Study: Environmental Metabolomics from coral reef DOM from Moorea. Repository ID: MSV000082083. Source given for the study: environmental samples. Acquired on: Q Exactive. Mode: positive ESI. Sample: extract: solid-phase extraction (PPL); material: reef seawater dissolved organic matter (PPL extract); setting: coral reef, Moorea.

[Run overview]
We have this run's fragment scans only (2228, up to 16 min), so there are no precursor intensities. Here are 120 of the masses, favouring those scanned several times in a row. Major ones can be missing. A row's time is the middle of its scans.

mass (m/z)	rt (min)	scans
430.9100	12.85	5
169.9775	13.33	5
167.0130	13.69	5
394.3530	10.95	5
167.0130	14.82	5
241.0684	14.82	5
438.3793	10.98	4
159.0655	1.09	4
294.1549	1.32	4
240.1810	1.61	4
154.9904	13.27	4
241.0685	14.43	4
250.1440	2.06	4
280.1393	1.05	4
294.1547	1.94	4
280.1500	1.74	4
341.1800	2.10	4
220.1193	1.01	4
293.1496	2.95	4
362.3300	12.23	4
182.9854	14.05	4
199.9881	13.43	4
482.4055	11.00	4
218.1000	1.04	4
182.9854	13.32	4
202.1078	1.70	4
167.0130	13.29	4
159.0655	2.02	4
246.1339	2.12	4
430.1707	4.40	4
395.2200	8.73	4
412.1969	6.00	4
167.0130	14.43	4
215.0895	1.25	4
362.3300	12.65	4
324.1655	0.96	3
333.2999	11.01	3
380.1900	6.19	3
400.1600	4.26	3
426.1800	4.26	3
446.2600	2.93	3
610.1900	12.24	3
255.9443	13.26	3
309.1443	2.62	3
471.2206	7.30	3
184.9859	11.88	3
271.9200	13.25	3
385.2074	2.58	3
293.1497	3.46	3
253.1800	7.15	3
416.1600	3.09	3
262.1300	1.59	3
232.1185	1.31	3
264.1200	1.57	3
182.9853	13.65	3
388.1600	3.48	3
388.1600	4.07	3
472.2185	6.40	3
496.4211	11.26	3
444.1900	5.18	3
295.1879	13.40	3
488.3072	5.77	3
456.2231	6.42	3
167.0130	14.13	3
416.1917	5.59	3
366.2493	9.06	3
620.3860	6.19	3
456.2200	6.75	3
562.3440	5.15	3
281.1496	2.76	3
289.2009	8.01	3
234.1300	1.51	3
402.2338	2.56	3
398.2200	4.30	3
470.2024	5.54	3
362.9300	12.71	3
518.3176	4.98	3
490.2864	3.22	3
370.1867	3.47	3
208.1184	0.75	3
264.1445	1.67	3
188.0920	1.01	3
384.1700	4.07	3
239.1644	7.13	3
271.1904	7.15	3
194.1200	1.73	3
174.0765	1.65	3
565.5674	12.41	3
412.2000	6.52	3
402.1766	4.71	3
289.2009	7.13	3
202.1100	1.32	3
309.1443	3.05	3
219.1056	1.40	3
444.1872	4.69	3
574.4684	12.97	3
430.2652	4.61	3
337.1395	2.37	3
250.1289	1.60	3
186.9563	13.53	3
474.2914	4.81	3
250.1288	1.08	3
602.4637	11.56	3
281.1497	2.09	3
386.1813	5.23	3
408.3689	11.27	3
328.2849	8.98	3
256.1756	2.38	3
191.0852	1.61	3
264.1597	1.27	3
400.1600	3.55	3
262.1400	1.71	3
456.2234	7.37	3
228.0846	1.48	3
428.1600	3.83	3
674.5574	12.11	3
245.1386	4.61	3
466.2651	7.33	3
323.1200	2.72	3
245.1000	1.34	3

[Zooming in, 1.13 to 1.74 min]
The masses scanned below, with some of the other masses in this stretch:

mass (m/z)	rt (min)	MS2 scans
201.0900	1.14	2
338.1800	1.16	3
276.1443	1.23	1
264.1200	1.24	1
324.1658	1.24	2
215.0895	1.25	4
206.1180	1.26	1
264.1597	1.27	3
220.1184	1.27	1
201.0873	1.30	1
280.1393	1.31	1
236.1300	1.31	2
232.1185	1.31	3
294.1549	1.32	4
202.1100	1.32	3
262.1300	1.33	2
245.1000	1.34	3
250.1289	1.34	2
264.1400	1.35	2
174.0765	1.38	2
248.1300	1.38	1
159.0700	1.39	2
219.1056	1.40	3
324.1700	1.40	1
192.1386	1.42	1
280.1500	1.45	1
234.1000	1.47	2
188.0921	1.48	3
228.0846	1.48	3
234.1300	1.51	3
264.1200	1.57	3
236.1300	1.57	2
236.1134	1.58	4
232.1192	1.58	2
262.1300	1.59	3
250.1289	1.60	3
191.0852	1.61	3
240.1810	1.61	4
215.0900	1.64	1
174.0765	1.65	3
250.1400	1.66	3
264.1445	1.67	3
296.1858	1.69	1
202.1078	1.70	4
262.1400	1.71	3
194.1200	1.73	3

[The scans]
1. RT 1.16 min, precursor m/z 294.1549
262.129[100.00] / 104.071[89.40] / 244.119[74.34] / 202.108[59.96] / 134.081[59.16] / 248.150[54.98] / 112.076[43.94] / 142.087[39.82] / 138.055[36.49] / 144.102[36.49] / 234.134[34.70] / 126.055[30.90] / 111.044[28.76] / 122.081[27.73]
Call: Likely formula C12H23NO7 ([M+H]+, ion C12H24NO7+). A better scan would help confirm this.
Assigned peaks: 262.129: C11H20NO6+; 248.150: C11H22NO5+; 244.119: C11H18NO5+; 234.134: C10H20NO5+; 202.108: C9H16NO4+; 144.102: C7H14NO2+; 142.087: C7H12NO2+; 138.055: C7H8NO2+; 134.081: C5H12NO3+; 126.055: C6H8NO2+; 122.081: C4H12NO3+; 112.076: C6H10NO+; 111.044: C6H7O2+; 104.071: C4H10NO2+

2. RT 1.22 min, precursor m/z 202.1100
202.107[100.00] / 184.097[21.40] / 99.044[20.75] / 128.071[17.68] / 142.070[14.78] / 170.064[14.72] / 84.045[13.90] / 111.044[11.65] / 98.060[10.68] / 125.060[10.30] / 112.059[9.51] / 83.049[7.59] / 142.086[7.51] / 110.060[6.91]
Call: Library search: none. No formula scored well.

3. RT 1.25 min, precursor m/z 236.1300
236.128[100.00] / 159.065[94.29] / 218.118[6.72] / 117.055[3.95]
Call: Best ion formula, uncertain: C13H18NO3+.

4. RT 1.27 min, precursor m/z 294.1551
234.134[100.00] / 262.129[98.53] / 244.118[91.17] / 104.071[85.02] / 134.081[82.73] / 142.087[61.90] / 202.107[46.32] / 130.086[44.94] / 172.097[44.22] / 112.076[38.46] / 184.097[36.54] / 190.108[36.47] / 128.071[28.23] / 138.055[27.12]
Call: The ion is C12H24NO7+. Likely class: Carboxylic acids and derivatives.
Assigned peaks: 262.129: C11H20NO6+; 244.118: C11H18NO5+; 234.134: C10H20NO5+; 202.107: C9H16NO4+; 190.108: C8H16NO4+; 184.097: C9H14NO3+; 172.097: C8H14NO3+; 142.087: C7H12NO2+; 138.055: C7H8NO2+; 134.081: C5H12NO3+; 130.086: C6H12NO2+; 128.071: C6H10NO2+; 112.076: C6H10NO+; 104.071: C4H10NO2+

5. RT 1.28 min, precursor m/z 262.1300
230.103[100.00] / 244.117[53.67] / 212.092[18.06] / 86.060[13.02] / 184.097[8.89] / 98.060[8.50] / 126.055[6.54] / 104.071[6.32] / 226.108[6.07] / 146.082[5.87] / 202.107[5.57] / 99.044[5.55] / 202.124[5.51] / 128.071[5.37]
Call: Best ion formula, uncertain: C11H20NO6+.
Assigned peaks: 244.117: C11H18NO5+; 230.103: C10H16NO5+; 226.108: C11H16NO4+; 212.092: C10H14NO4+; 202.107: C9H16NO4+; 184.097: C9H14NO3+; 146.082: C6H12NO3+; 128.071: C6H10NO2+; 126.055: C6H8NO2+; 104.071: C4H10NO2+; 99.044: C5H7O2+; 98.060: C5H8NO+; 86.060: C4H8NO+

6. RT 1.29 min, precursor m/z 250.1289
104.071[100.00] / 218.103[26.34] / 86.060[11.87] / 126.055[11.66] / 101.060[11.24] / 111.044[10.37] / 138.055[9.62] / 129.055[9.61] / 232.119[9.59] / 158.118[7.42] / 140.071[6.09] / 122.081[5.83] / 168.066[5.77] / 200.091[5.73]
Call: The ion is C10H20NO6+.
Assigned peaks: 232.119: C10H18NO5+; 218.103: C9H16NO5+; 200.091: C9H14NO4+; 168.066: C8H10NO3+; 158.118: C8H16NO2+; 140.071: C7H10NO2+; 138.055: C7H8NO2+; 129.055: C6H9O3+; 126.055: C6H8NO2+; 122.081: C4H12NO3+; 111.044: C6H7O2+; 104.071: C4H10NO2+; 101.060: C5H9O2+; 86.060: C4H8NO+

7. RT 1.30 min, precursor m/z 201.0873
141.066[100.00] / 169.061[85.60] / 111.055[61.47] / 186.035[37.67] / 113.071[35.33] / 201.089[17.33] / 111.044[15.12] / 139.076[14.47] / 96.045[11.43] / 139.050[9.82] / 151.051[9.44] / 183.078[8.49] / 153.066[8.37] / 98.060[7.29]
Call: Likely formula C8H12N2O4 ([M+H]+, ion C8H13N2O4+).
Assigned peaks: 201.089: precursor; 183.078: C8H11N2O3+; 169.061: C7H9N2O3+; 153.066: C7H9N2O2+; 151.051: C7H7N2O2+; 141.066: C6H9N2O2+; 139.050: C6H7N2O2+; 113.071: C5H9N2O+; 111.055: C5H7N2O+; 111.044: C6H7O2+; 98.060: C5H8NO+; 96.045: C5H6NO+

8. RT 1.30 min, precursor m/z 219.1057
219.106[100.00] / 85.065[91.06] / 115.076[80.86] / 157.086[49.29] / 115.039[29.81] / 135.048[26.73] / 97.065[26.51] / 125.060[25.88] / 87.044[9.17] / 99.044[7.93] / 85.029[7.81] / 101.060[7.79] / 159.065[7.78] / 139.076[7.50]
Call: Likely formula C10H18O3S ([M+H]+, ion C10H19O3S+). A better scan would help confirm this.
Assigned peaks: 219.106: precursor; 157.086: C8H13O3+; 139.076: C8H11O2+; 135.048: C5H11O2S+; 125.060: C7H9O2+; 115.076: C6H11O2+; 115.039: C5H7O3+; 101.060: C5H9O2+; 99.044: C5H7O2+; 97.065: C6H9O+; 87.044: C4H7O2+; 85.065: C5H9O+; 85.029: C4H5O2+

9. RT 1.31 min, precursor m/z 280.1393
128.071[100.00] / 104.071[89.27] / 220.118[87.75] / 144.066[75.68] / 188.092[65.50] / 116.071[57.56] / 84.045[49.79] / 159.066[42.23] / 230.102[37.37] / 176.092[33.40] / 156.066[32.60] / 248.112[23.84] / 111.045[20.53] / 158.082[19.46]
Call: Likely formula C11H21NO7 ([M+H]+, ion C11H22NO7+).
Assigned peaks: 230.102: C10H16NO5+; 220.118: C9H18NO5+; 188.092: C8H14NO4+; 176.092: C7H14NO4+; 159.066: C7H11O4+; 158.082: C7H12NO3+; 144.066: C6H10NO3+; 128.071: C6H10NO2+; 116.071: C5H10NO2+; 111.045: C6H7O2+; 104.071: C4H10NO2+; 84.045: C4H6NO+

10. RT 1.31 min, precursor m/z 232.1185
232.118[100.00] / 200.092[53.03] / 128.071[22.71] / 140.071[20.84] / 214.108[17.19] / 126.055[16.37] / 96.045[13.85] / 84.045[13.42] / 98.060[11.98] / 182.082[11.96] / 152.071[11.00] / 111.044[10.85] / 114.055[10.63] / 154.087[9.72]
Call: The ion is C10H18NO5+.
Assigned peaks: 232.118: precursor; 214.108: C10H16NO4+; 200.092: C9H14NO4+; 182.082: C9H12NO3+; 154.087: C8H12NO2+; 152.071: C8H10NO2+; 140.071: C7H10NO2+; 128.071: C6H10NO2+; 126.055: C6H8NO2+; 114.055: C5H8NO2+; 111.044: C6H7O2+; 98.060: C5H8NO+; 96.045: C5H6NO+; 84.045: C4H6NO+

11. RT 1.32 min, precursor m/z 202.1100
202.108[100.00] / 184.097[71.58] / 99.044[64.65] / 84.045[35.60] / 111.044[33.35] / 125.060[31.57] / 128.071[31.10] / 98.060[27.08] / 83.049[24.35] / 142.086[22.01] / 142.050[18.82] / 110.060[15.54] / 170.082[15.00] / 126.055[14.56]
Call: The ion is C9H16NO4+.
Assigned peaks: 202.108: precursor; 184.097: C9H14NO3+; 170.082: C8H12NO3+; 142.086: C7H12NO2+; 142.050: C6H8NO3+; 128.071: C6H10NO2+; 126.055: C6H8NO2+; 125.060: C7H9O2+; 111.044: C6H7O2+; 110.060: C6H8NO+; 99.044: C5H7O2+; 98.060: C5H8NO+; 84.045: C4H6NO+; 83.049: C5H7O+

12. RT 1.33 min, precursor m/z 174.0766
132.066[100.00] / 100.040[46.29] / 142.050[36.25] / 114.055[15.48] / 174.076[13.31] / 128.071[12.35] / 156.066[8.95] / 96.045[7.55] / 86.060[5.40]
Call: Likely formula C7H11NO4 ([M+H]+, ion C7H12NO4+).
Assigned peaks: 174.076: precursor; 156.066: C7H10NO3+; 142.050: C6H8NO3+; 132.066: C5H10NO3+; 128.071: C6H10NO2+; 114.055: C5H8NO2+; 100.040: C4H6NO2+; 96.045: C5H6NO+; 86.060: C4H8NO+

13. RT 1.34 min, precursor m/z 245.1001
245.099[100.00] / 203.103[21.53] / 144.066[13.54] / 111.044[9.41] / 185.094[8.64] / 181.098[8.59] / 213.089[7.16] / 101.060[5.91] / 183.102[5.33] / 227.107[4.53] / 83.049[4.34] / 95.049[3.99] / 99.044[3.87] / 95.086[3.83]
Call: Best ion formula, uncertain: C9H18NaO6+.

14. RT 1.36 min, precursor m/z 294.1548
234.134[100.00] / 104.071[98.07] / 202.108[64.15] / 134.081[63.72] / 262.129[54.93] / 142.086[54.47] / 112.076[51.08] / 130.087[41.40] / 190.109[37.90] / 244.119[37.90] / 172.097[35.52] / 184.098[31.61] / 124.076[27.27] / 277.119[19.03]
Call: The ion is C12H24NO7+.
Assigned peaks: 262.129: C11H20NO6+; 244.119: C11H18NO5+; 234.134: C10H20NO5+; 202.108: C9H16NO4+; 184.098: C9H14NO3+; 172.097: C8H14NO3+; 142.086: C7H12NO2+; 134.081: C5H12NO3+; 130.087: C6H12NO2+; 124.076: C7H10NO+; 112.076: C6H10NO+; 104.071: C4H10NO2+

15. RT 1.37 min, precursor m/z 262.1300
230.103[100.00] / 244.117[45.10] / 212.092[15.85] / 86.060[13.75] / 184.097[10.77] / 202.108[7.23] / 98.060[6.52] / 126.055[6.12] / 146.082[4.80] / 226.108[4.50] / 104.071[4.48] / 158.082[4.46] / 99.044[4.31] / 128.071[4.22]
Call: Best ion formula, uncertain: C11H20NO6+.
Assigned peaks: 244.117: C11H18NO5+; 230.103: C10H16NO5+; 226.108: C11H16NO4+; 212.092: C10H14NO4+; 202.108: C9H16NO4+; 184.097: C9H14NO3+; 158.082: C7H12NO3+; 146.082: C6H12NO3+; 128.071: C6H10NO2+; 126.055: C6H8NO2+; 104.071: C4H10NO2+; 99.044: C5H7O2+; 98.060: C5H8NO+; 86.060: C4H8NO+

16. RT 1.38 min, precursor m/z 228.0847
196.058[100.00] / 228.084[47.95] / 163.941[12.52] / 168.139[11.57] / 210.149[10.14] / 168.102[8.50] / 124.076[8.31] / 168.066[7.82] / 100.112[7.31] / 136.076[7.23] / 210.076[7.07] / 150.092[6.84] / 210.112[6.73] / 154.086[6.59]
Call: Likely formula C8H15NO5 ([M+Na]+, ion C8H15NNaO5+).
Assigned peaks: 228.084: precursor; 196.058: C7H11NNaO4+; 168.066: C8H10NO3+; 154.086: C8H12NO2+; 136.076: C8H10NO+; 124.076: C7H10NO+; 100.112: C6H14N+

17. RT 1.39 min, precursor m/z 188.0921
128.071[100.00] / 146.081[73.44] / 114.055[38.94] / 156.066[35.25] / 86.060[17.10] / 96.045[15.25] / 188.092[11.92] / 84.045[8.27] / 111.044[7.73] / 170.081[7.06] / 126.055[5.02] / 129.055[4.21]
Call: The ion is C8H14NO4+. Likely class: Organooxygen compounds.
Assigned peaks: 188.092: precursor; 170.081: C8H12NO3+; 156.066: C7H10NO3+; 146.081: C6H12NO3+; 129.055: C6H9O3+; 128.071: C6H10NO2+; 126.055: C6H8NO2+; 114.055: C5H8NO2+; 111.044: C6H7O2+; 96.045: C5H6NO+; 86.060: C4H8NO+; 84.045: C4H6NO+

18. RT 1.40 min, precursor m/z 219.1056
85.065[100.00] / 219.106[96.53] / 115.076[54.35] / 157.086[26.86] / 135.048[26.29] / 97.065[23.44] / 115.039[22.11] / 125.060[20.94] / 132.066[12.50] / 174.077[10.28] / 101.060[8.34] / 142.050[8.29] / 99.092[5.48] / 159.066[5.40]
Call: Best ion formula, uncertain: C10H19O3S+. A better scan would help confirm this.
Assigned peaks: 219.106: precursor; 157.086: C8H13O3+; 135.048: C5H11O2S+; 125.060: C7H9O2+; 115.076: C6H11O2+; 115.039: C5H7O3+; 101.060: C5H9O2+; 97.065: C6H9O+; 85.065: C5H9O+

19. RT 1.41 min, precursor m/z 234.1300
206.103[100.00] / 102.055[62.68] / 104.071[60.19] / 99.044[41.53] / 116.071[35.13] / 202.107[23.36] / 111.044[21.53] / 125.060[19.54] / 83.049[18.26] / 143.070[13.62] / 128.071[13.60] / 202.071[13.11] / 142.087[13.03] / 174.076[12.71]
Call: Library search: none. No formula scored well.

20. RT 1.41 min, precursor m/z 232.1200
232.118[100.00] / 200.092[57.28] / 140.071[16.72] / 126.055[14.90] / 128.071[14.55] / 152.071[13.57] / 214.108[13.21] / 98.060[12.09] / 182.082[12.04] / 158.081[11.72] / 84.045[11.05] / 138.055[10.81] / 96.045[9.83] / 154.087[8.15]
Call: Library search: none. No formula scored well. Low-mass fragments fit 158.081 C7H12NO3+, 154.087 C8H12NO2+, 140.071 C7H10NO2+, 128.071 C6H10NO2+, 126.055 C6H8NO2+, 98.060 C5H8NO+, 96.045 C5H6NO+, 84.045 C4H6NO+.

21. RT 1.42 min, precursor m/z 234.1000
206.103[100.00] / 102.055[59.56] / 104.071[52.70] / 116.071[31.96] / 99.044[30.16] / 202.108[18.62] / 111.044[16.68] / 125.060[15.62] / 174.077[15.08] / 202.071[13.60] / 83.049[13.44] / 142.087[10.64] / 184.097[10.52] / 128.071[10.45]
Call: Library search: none. No formula scored well. Low-mass fragments fit 142.087 C7H12NO2+, 128.071 C6H10NO2+, 125.060 C7H9O2+, 116.071 C5H10NO2+, 111.044 C6H7O2+, 104.071 C4H10NO2+, 102.055 C4H8NO2+, 99.044 C5H7O2+, 83.049 C5H7O+.

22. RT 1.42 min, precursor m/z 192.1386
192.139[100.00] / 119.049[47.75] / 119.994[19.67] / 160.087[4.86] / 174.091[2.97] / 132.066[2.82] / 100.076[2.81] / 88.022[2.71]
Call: The ion is C12H18NO+. A better scan would help confirm this.
Assigned peaks: 192.139: precursor; 119.049: C8H7O+; 100.076: C5H10NO+

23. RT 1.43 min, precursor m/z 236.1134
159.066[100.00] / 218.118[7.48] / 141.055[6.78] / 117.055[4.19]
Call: [M+NH4]+ of C9H14O6, probably triacetin, CC(=O)OCC(COC(C)=O)OC(C)=O.
Assigned peaks: 159.066: C7H11O4+; 141.055: C7H9O3+; 117.055: C5H9O3+
Candidates for C9H14O6 [M+NH4]+, with the chance of each: triacetin, CC(=O)OCC(COC(C)=O)OC(C)=O, p=80%; 1,1-diacetyloxypropan-2-yl acetate, CC(=O)OC(C)C(OC(C)=O)OC(C)=O, p=4%; not listed, p=16%

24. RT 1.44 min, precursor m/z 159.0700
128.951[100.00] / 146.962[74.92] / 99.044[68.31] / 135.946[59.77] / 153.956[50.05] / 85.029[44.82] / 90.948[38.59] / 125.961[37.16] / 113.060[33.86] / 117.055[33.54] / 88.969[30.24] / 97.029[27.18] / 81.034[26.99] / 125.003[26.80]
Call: Reads as inorganic or metal-containing ion. A better scan would help confirm this.

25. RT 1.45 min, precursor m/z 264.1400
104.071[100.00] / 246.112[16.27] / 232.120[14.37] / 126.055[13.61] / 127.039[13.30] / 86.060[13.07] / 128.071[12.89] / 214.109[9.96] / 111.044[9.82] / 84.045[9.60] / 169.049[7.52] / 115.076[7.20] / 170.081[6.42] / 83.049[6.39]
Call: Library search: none. No formula scored well. Low-mass fragments fit 128.071 C6H10NO2+, 84.045 C4H6NO+, 83.049 C5H7O+.

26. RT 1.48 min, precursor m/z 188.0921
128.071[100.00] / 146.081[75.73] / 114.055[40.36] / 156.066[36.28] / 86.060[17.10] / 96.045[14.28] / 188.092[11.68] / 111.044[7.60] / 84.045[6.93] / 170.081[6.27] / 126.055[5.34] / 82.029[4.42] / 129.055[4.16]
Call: The ion is C8H14NO4+.
Assigned peaks: 188.092: precursor; 170.081: C8H12NO3+; 156.066: C7H10NO3+; 146.081: C6H12NO3+; 129.055: C6H9O3+; 128.071: C6H10NO2+; 126.055: C6H8NO2+; 114.055: C5H8NO2+; 111.044: C6H7O2+; 96.045: C5H6NO+; 86.060: C4H8NO+; 84.045: C4H6NO+; 82.029: C4H4NO+

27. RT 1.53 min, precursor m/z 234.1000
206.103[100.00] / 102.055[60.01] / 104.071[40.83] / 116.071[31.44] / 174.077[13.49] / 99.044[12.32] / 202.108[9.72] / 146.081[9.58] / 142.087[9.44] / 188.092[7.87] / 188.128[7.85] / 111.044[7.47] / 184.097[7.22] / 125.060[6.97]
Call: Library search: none. No formula scored well. Low-mass fragments fit 142.087 C7H12NO2+, 125.060 C7H9O2+, 116.071 C5H10NO2+, 111.044 C6H7O2+, 104.071 C4H10NO2+, 102.055 C4H8NO2+, 99.044 C5H7O2+.

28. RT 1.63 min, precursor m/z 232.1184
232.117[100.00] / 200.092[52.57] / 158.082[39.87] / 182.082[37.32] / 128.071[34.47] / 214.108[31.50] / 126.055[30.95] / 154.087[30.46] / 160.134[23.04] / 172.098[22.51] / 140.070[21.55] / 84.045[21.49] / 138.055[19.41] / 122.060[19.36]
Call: The ion is C10H18NO5+. A better scan would help confirm this.
Assigned peaks: 232.117: precursor; 214.108: C10H16NO4+; 200.092: C9H14NO4+; 182.082: C9H12NO3+; 172.098: C8H14NO3+; 160.134: C8H18NO2+; 158.082: C7H12NO3+; 154.087: C8H12NO2+; 140.070: C7H10NO2+; 138.055: C7H8NO2+; 128.071: C6H10NO2+; 126.055: C6H8NO2+; 122.060: C7H8NO+; 84.045: C4H6NO+

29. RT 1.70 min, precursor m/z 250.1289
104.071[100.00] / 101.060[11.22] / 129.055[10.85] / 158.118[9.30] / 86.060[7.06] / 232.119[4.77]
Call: Likely formula C10H19NO6 ([M+H]+, ion C10H20NO6+).
Assigned peaks: 232.119: C10H18NO5+; 158.118: C8H16NO2+; 129.055: C6H9O3+; 104.071: C4H10NO2+; 101.060: C5H9O2+; 86.060: C4H8NO+

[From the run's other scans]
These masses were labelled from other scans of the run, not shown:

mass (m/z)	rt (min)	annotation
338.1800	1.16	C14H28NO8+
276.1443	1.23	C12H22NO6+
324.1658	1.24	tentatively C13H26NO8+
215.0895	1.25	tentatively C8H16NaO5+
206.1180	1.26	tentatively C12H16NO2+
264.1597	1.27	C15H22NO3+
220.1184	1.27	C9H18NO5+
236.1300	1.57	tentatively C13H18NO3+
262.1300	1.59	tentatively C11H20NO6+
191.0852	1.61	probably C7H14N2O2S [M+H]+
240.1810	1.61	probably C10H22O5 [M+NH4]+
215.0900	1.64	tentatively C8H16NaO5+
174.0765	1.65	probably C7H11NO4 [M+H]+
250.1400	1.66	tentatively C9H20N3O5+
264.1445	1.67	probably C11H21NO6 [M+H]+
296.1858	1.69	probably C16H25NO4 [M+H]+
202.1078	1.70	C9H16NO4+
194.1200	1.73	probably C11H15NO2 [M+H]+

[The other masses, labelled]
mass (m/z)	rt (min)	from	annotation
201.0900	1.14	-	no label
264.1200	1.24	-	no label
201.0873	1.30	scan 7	probably C8H12N2O4 [M+H]+
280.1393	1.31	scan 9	probably C11H21NO7 [M+H]+
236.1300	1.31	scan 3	tentatively C13H18NO3+
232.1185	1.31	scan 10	C10H18NO5+
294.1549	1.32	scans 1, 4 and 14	probably C12H23NO7 [M+H]+
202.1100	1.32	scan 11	C9H16NO4+
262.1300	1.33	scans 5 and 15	tentatively C11H20NO6+
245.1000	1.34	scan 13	tentatively C9H18NaO6+
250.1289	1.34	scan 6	C10H20NO6+
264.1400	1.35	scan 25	no label
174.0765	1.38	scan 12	probably C7H11NO4 [M+H]+
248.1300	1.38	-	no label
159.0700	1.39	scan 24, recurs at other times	probably an inorganic or metal-containing ion (perhaps background, or a peak's tail)
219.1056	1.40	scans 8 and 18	probably C10H18O3S [M+H]+
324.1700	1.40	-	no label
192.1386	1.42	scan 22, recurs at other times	probably C12H18NO+ (perhaps background, or a peak's tail)
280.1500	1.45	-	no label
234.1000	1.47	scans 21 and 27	no label
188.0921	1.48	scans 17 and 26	C8H14NO4+
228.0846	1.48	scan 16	probably C8H15NO5 [M+Na]+
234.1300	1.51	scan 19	no label
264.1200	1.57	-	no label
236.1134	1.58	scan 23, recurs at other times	likely triacetin, C9H14O6 [M+NH4]+ (perhaps background, or a peak's tail)
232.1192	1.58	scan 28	probably C10H18NO5+
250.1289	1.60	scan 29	probably C10H19NO6 [M+H]+
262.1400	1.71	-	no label